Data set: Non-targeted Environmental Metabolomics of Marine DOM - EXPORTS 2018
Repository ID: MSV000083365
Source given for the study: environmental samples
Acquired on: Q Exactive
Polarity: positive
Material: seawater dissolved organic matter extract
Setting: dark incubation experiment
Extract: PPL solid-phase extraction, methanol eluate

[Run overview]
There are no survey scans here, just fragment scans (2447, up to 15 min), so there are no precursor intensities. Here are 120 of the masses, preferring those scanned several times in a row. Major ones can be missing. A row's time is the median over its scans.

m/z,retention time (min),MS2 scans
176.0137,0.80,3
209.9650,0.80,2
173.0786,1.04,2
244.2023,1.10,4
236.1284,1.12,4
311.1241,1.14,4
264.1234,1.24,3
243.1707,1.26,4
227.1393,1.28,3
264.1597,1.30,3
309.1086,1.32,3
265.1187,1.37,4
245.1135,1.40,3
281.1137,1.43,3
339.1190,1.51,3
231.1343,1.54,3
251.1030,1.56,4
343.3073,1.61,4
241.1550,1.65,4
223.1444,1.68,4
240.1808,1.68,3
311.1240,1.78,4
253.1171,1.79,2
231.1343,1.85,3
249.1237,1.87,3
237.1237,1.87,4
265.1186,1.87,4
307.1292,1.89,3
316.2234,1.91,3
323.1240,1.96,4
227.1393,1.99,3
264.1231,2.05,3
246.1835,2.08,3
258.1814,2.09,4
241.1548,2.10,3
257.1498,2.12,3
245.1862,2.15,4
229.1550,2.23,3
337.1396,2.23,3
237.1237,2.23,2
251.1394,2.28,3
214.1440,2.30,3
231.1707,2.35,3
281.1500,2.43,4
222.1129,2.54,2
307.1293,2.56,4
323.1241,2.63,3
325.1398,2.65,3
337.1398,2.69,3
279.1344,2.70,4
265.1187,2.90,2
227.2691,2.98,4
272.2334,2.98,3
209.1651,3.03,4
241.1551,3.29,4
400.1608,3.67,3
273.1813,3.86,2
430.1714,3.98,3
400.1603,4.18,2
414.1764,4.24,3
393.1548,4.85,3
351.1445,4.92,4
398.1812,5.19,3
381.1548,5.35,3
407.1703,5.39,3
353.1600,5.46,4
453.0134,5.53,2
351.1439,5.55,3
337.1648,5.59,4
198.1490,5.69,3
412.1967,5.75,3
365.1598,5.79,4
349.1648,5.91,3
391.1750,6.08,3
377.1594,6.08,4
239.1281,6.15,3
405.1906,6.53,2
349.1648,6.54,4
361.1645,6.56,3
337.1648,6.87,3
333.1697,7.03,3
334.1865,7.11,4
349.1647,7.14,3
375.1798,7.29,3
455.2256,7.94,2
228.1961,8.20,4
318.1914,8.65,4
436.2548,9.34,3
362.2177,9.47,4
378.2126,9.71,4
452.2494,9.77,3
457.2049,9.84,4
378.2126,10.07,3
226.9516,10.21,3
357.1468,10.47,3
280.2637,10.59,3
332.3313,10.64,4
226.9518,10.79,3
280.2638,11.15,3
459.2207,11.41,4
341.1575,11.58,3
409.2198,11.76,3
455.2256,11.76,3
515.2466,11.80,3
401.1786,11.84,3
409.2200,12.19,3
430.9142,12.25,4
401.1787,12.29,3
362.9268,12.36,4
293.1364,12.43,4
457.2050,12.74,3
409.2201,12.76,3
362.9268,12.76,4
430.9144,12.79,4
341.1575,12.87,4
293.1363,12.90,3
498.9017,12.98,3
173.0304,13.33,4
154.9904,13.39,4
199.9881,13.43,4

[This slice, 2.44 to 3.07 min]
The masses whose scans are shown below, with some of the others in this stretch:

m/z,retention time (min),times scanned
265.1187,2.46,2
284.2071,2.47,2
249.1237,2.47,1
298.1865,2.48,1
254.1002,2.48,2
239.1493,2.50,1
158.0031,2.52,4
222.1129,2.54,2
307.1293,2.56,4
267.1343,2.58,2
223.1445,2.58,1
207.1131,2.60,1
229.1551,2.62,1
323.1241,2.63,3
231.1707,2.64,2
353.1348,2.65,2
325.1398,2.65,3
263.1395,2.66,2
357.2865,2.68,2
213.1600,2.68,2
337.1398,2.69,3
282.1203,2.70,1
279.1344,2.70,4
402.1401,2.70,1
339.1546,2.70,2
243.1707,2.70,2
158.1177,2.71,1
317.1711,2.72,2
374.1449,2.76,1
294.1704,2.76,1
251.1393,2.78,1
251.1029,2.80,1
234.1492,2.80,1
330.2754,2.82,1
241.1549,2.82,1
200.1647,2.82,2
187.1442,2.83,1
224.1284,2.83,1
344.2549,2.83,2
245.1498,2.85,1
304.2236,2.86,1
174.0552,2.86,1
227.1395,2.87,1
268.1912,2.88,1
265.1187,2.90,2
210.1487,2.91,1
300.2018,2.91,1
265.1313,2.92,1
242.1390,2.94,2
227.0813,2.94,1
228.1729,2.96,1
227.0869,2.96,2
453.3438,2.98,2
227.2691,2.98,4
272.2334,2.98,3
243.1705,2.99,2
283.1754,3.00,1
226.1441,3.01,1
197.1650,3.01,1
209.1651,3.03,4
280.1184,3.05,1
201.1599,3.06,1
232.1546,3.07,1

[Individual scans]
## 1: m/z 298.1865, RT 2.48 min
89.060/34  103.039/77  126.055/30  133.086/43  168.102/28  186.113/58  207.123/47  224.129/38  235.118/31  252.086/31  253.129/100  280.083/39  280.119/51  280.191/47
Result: The ion is C12H28NO7+.
Annotated peaks:
- 253.129 C10H21O7+
- 235.118 C10H19O6+
- 207.123 C9H19O5+
- 186.113 C9H16NO3+
- 168.102 C9H14NO2+
- 133.086 C6H13O3+
- 103.039 C4H7O3+
- 89.060 C4H9O2+

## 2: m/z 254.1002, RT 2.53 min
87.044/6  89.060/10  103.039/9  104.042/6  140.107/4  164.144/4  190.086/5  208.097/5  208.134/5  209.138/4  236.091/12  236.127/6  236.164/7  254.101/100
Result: Ion formula probably C10H17NNaO5+. This ion alone may not settle the call.

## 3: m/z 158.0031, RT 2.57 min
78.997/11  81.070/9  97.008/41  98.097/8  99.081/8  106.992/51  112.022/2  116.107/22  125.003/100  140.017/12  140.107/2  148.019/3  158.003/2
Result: No annotation.

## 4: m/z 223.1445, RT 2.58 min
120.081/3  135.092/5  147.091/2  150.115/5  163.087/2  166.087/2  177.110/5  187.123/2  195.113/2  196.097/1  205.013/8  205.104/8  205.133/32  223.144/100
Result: The ion is C12H19N2O2+.
Annotated peaks:
- 223.144 precursor
- 205.133 C12H17N2O+
- 195.113 C10H15N2O2+
- 187.123 C12H15N2+
- 166.087 C9H12NO2+
- 163.087 C9H11N2O+
- 150.115 C9H14N2+•
- 147.091 C9H11N2+
- 135.092 C8H11N2+
- 120.081 C8H10N+

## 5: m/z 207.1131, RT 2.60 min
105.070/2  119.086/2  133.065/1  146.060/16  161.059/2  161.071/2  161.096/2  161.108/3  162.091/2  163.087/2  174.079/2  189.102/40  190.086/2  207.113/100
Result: The ion is C11H15N2O2+.
Annotated peaks:
- 207.113 precursor
- 189.102 C11H13N2O+
- 163.087 C9H11N2O+
- 162.091 C10H12NO+
- 161.108 C10H13N2+
- 161.071 C9H9N2O+
- 146.060 C9H8NO+
- 105.070 C8H9+

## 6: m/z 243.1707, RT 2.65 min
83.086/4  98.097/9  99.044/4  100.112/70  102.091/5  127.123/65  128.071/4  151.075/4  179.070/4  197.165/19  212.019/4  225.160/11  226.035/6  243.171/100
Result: Ion C12H23N2O3+, likely [M+H]+ of C12H22N2O3; structure open.
Annotated peaks:
- 243.171 precursor
- 225.160 C12H21N2O2+
- 197.165 C11H21N2O+
- 151.075 C9H11O2+
- 128.071 C6H10NO2+
- 127.123 C7H15N2+
- 102.091 C5H12NO+
- 100.112 C6H14N+
- 99.044 C5H7O2+
- 98.097 C6H12N+
- 83.086 C6H11+

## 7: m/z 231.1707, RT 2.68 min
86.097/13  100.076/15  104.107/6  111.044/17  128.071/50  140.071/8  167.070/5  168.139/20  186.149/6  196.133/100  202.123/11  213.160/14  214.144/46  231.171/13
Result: The ion is C11H23N2O3+. Class: Fatty Acyls.
Ranked candidates for C11H22N2O3 [M+H]+:
- NC(=O)CCCCC(=O)NCCCCCO (in silico) 0.14
- none of these 0.86
Annotated peaks:
- 231.171 precursor
- 214.144 C11H20NO3+
- 213.160 C11H21N2O2+
- 196.133 C11H18NO2+
- 186.149 C10H20NO2+
- 168.139 C10H18NO+
- 128.071 C6H10NO2+
- 111.044 C6H7O2+
- 104.107 C5H14NO+
- 100.076 C5H10NO+
- 86.097 C5H12N+

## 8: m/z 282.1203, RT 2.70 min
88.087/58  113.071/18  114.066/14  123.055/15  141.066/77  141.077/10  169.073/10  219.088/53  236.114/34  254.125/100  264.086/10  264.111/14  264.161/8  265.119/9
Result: Ion C11H16N5O4+, likely [M+H]+ of C11H15N5O4; structure open.
Annotated peaks:
- 254.125 C10H16N5O3+
- 236.114 C10H14N5O2+
- 219.088 C10H11N4O2+
- 169.073 C6H9N4O2+
- 141.077 C5H9N4O+
- 141.066 C6H9N2O2+
- 123.055 C6H7N2O+
- 114.066 C4H8N3O+
- 113.071 C5H9N2O+
- 88.087 C3H10N3+

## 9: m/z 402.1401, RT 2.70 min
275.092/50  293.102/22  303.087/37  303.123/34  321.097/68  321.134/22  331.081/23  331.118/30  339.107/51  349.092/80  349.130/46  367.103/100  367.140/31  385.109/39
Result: Ion C17H24NO10+, likely [M+NH4]+ of C17H20O10; structure open.
Annotated peaks:
- 367.103 C17H19O9+
- 349.092 C17H17O8+
- 339.107 C16H19O8+
- 331.081 C17H15O7+
- 321.097 C16H17O7+
- 303.087 C16H15O6+
- 293.102 C15H17O6+
- 275.092 C15H15O5+

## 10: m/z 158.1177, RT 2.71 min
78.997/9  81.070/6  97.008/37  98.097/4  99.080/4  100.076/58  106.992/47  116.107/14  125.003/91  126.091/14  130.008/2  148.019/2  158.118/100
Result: The ion is C8H16NO2+.

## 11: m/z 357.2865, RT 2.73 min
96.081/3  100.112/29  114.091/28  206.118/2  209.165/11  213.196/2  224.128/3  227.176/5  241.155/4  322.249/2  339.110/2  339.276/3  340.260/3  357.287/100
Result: Ion C18H37N4O3+, likely [M+H]+ of C18H36N4O3; structure open.
Annotated peaks:
- 357.287 precursor
- 340.260 C18H34N3O3+
- 339.276 C18H35N4O2+
- 322.249 C18H32N3O2+
- 241.155 C12H21N2O3+
- 227.176 C12H23N2O2+
- 213.196 C12H25N2O+
- 209.165 C12H21N2O+
- 114.091 C6H12NO+
- 100.112 C6H14N+
- 96.081 C6H10N+

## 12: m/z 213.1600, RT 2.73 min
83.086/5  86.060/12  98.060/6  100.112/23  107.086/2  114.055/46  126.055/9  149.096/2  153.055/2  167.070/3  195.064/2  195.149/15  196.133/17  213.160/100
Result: The ion is C11H21N2O2+.
Annotated peaks:
- 213.160 precursor
- 196.133 C11H18NO2+
- 195.149 C11H19N2O+
- 149.096 C10H13O+
- 126.055 C6H8NO2+
- 114.055 C5H8NO2+
- 107.086 C8H11+
- 100.112 C6H14N+
- 98.060 C5H8NO+
- 86.060 C4H8NO+
- 83.086 C6H11+

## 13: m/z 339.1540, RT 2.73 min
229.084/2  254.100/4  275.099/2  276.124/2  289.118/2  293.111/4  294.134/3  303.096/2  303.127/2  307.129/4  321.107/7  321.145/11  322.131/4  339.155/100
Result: The ion is C16H23N2O6+.
Ranked candidates for C16H22N2O6 [M+H]+:
- Pyriferine b, C=C1CCC(OC)C(=O)C1=C(O)C1(C)NC(=O)CCC(N)C(=O)O1 0.13
- none of these 0.87
Annotated peaks:
- 339.155 precursor
- 321.145 C16H21N2O5+
- 307.129 C15H19N2O5+
- 294.134 C15H20NO5+
- 289.118 C15H17N2O4+
- 276.124 C15H18NO4+

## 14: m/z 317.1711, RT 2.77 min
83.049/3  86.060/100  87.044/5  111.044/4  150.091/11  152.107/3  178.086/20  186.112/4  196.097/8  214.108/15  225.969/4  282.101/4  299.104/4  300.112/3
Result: Tentatively 4-{5-[(3-carboxypropyl)carbamoyl]pentanamido}butanoic acid, O=C(O)CCCNC(=O)CCCCC(=O)NCCCC(=O)O (C14H24N2O6, [M+H]+). Class: Carboxylic acids and derivatives.
Ranked candidates for C14H24N2O6 [M+H]+:
- 4-{5-[(3-carboxypropyl)carbamoyl]pentanamido}butanoic acid, O=C(O)CCCNC(=O)CCCCC(=O)NCCCC(=O)O 0.55
- none of these 0.45
Annotated peaks:
- 214.108 C10H16NO4+
- 196.097 C10H14NO3+
- 150.091 C9H12NO+
- 87.044 C4H7O2+
- 86.060 C4H8NO+

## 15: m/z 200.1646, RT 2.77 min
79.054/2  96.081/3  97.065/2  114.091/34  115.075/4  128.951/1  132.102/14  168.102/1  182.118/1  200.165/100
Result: Ion C11H22NO2+, likely [M+H]+ of C11H21NO2; structure open. Class: Fatty Acyls.
Ranked candidates for C11H21NO2 [M+H]+:
- 6-(cyclopentylamino)hexanoic acid, O=C(O)CCCCCNC1CCCC1 0.14
- cyclopentyl 6-aminohexanoate, NCCCCCC(=O)OC1CCCC1 0.03
- none of these 0.83
Annotated peaks:
- 200.165 precursor
- 132.102 C6H14NO2+
- 115.075 C6H11O2+
- 114.091 C6H12NO+
- 97.065 C6H9O+
- 96.081 C6H10N+
- 79.054 C6H7+

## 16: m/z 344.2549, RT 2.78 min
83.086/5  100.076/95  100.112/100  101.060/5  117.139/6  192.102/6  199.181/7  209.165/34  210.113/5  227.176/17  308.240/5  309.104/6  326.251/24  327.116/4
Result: Ranked ion formulas (unconfirmed): C17H34N3O4+, score 0.55. The first would be C17H33N3O4 as [M+H]+. Under C17H34N3O4+: fragment formulas: 227.176 C12H23N2O2+, 209.165 C12H21N2O+, 199.181 C11H23N2O+, 117.139 C6H17N2+, 101.060 C5H9O2+, 100.112 C6H14N+, 100.076 C5H10NO+, 83.086 C6H11+.

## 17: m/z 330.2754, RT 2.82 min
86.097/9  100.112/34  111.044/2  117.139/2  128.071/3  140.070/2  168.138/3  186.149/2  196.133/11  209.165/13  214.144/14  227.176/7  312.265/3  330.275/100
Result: Ion C17H36N3O3+, likely [M+H]+ of C17H35N3O3; structure open.
Annotated peaks:
- 330.275 precursor
- 312.265 C17H34N3O2+
- 227.176 C12H23N2O2+
- 214.144 C11H20NO3+
- 186.149 C10H20NO2+
- 168.138 C10H18NO+
- 140.070 C7H10NO2+
- 128.071 C6H10NO2+
- 117.139 C6H17N2+
- 111.044 C6H7O2+
- 100.112 C6H14N+
- 86.097 C5H12N+

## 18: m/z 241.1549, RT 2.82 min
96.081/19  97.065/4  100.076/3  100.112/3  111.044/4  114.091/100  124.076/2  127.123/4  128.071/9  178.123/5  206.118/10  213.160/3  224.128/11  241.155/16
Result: The ion is C12H21N2O3+.
Annotated peaks:
- 241.155 precursor
- 224.128 C12H18NO3+
- 206.118 C12H16NO2+
- 178.123 C11H16NO+
- 128.071 C6H10NO2+
- 114.091 C6H12NO+
- 96.081 C6H10N+

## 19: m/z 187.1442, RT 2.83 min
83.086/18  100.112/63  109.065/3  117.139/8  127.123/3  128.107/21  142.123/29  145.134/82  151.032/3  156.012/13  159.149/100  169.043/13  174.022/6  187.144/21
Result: Tentatively N-(6-formamidohexyl)acetamide, CC(=O)NCCCCCCNC=O (C9H18N2O2, [M+H]+). Class: Carboxylic acids and derivatives.
Ranked candidates for C9H18N2O2 [M+H]+:
- N-(6-formamidohexyl)acetamide, CC(=O)NCCCCCCNC=O 0.65
- none of these 0.35
Annotated peaks:
- 187.144 precursor
- 159.149 C8H19N2O+
- 145.134 C7H17N2O+
- 142.123 C8H16NO+
- 128.107 C7H14NO+
- 117.139 C6H17N2+
- 100.112 C6H14N+
- 83.086 C6H11+

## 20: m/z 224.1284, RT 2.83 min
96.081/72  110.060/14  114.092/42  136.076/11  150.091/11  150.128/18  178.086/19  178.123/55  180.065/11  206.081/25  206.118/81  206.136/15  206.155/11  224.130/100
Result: The ion is C12H18NO3+.
Annotated peaks:
- 224.130 precursor
- 206.118 C12H16NO2+
- 180.065 C9H10NO3+
- 178.123 C11H16NO+
- 178.086 C10H12NO2+
- 150.128 C10H16N+
- 150.091 C9H12NO+
- 136.076 C8H10NO+
- 114.092 C6H12NO+
- 110.060 C6H8NO+
- 96.081 C6H10N+

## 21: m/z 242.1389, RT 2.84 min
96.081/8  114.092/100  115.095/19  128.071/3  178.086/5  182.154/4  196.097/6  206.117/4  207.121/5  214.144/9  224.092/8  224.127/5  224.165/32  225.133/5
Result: The ion is C12H20NO4+.
Ranked candidates:
- 6-(5-carboxypentylamino)-6-oxohexanoic acid, O=C(O)CCCCCNC(=O)CCCCC(=O)O as [M+H-H2O]+ 0.23
- 6-(2,7-dioxoazepan-1-yl)hexanoic acid, O=C(O)CCCCCN1C(=O)CCCCC1=O as [M+H]+ 0.05
- none of these 0.72
Annotated peaks:
- 214.144 C11H20NO3+
- 196.097 C10H14NO3+
- 178.086 C10H12NO2+
- 114.092 C6H12NO+
- 96.081 C6H10N+

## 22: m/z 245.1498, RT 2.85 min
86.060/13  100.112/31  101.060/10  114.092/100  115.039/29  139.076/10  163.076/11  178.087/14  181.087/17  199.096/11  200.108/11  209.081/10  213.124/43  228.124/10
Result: The ion is C11H21N2O4+. This scan alone may not settle the call.
Annotated peaks:
- 228.124 C11H18NO4+
- 213.124 C10H17N2O3+
- 199.096 C10H15O4+
- 181.087 C10H13O3+
- 178.087 C10H12NO2+
- 163.076 C10H11O2+
- 139.076 C8H11O2+
- 115.039 C5H7O3+
- 114.092 C6H12NO+
- 101.060 C5H9O2+
- 100.112 C6H14N+
- 86.060 C4H8NO+

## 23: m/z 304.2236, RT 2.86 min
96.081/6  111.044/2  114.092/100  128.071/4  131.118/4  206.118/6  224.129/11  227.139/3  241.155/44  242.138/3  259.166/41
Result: Ion C14H30N3O4+, likely [M+NH4]+ of C14H26N2O4; structure open.
Annotated peaks:
- 259.166 C12H23N2O4+
- 241.155 C12H21N2O3+
- 128.071 C6H10NO2+
- 114.092 C6H12NO+
- 96.081 C6H10N+

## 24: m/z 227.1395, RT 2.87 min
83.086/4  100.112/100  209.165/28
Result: Ion formula probably C11H19N2O3+.
Annotated peaks:
- 100.112 C6H14N+
- 83.086 C6H11+

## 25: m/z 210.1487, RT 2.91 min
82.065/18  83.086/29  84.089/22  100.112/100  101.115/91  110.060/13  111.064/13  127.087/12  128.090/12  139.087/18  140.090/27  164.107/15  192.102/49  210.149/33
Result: Ion formula probably C12H20NO2+.

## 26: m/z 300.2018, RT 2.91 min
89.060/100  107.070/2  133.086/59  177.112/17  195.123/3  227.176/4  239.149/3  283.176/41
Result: Hexaethylene glycol, OCCOCCOCCOCCOCCOCCO; C12H26O7, [M+NH4]+. No standard was run. Class: Organooxygen compounds.
Ranked candidates for C12H26O7 [M+NH4]+:
- Hexaethylene glycol, OCCOCCOCCOCCOCCOCCO 0.95
- none of these 0.05
Annotated peaks:
- 283.176 C12H27O7+
- 133.086 C6H13O3+
- 89.060 C4H9O2+

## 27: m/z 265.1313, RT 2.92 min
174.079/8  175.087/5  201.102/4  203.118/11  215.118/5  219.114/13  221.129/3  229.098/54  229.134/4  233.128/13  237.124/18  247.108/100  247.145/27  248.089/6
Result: Ion formula probably C12H22KN2O2+. This ion alone may not settle the call.

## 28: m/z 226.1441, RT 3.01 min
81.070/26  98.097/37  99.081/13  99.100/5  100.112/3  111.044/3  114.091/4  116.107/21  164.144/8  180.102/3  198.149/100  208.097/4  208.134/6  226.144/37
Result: The ion is C12H20NO3+.
Annotated peaks:
- 226.144 precursor
- 208.134 C12H18NO2+
- 198.149 C11H20NO2+
- 164.144 C11H18N+
- 116.107 C6H14NO+
- 99.081 C6H11O+
- 98.097 C6H12N+
- 81.070 C6H9+

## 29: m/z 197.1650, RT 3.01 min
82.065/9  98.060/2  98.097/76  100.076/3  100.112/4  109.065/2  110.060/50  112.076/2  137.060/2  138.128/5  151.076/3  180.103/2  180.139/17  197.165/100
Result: The ion is C11H21N2O+.
Annotated peaks:
- 197.165 precursor
- 180.139 C11H18NO+
- 138.128 C9H16N+
- 110.060 C6H8NO+
- 100.112 C6H14N+
- 100.076 C5H10NO+
- 98.097 C6H12N+
- 82.065 C5H8N+

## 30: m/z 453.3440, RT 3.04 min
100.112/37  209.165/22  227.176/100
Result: The ion is C24H45N4O4+.
Annotated peaks:
- 227.176 C12H23N2O2+
- 209.165 C12H21N2O+
- 100.112 C6H14N+

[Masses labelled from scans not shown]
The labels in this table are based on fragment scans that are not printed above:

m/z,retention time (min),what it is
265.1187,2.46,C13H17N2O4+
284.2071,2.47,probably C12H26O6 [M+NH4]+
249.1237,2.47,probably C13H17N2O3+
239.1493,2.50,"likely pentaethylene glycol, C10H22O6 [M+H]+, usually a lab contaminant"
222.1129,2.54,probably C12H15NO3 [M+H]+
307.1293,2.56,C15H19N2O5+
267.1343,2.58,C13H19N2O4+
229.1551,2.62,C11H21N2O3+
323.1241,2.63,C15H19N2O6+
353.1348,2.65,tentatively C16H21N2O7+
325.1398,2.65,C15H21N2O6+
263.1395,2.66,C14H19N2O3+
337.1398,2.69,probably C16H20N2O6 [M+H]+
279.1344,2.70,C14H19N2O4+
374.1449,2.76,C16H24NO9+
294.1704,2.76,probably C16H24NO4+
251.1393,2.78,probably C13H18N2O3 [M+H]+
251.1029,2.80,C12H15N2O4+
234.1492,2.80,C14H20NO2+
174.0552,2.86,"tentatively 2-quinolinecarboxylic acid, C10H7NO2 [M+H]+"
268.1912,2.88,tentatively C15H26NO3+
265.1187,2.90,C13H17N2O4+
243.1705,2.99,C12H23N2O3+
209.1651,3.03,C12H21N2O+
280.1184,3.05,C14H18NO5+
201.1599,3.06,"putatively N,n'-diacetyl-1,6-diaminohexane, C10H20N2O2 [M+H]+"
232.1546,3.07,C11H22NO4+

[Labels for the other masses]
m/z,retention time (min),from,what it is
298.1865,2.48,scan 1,C12H28NO7+
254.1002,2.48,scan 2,tentatively C10H17NNaO5+
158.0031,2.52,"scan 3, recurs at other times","unknown (perhaps background, or a peak's tail)"
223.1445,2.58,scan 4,C12H19N2O2+
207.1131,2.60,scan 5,C11H15N2O2+
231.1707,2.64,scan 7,C11H23N2O3+
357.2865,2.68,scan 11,probably C18H36N4O3 [M+H]+
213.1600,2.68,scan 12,C11H21N2O2+
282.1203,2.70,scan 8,probably C11H15N5O4 [M+H]+
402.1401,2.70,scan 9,probably C17H20O10 [M+NH4]+
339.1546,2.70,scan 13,C16H23N2O6+
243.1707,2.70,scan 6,probably C12H22N2O3 [M+H]+
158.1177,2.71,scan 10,probably C8H16NO2+
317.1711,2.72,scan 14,"tentatively 4-{5-[(3-carboxypropyl)carbamoyl]pentanamido}butanoic acid, C14H24N2O6 [M+H]+"
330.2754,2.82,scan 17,probably C17H35N3O3 [M+H]+
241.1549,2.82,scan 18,C12H21N2O3+
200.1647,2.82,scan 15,probably C11H21NO2 [M+H]+
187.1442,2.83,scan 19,"tentatively N-(6-formamidohexyl)acetamide, C9H18N2O2 [M+H]+"
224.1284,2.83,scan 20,C12H18NO3+
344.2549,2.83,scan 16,unknown
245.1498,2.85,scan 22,probably C11H21N2O4+
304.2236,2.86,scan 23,probably C14H26N2O4 [M+NH4]+
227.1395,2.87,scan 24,tentatively C11H19N2O3+
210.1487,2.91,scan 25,tentatively C12H20NO2+
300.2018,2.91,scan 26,"Hexaethylene glycol, C12H26O7 [M+NH4]+, usually a lab contaminant"
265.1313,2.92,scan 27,tentatively C12H22KN2O2+
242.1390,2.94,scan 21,C12H20NO4+
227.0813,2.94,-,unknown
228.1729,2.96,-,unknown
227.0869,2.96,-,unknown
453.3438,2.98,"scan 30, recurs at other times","C24H45N4O4+ (perhaps background, or a peak's tail)"
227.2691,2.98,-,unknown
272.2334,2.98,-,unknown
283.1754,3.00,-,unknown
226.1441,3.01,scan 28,C12H20NO3+
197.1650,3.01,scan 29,C11H21N2O+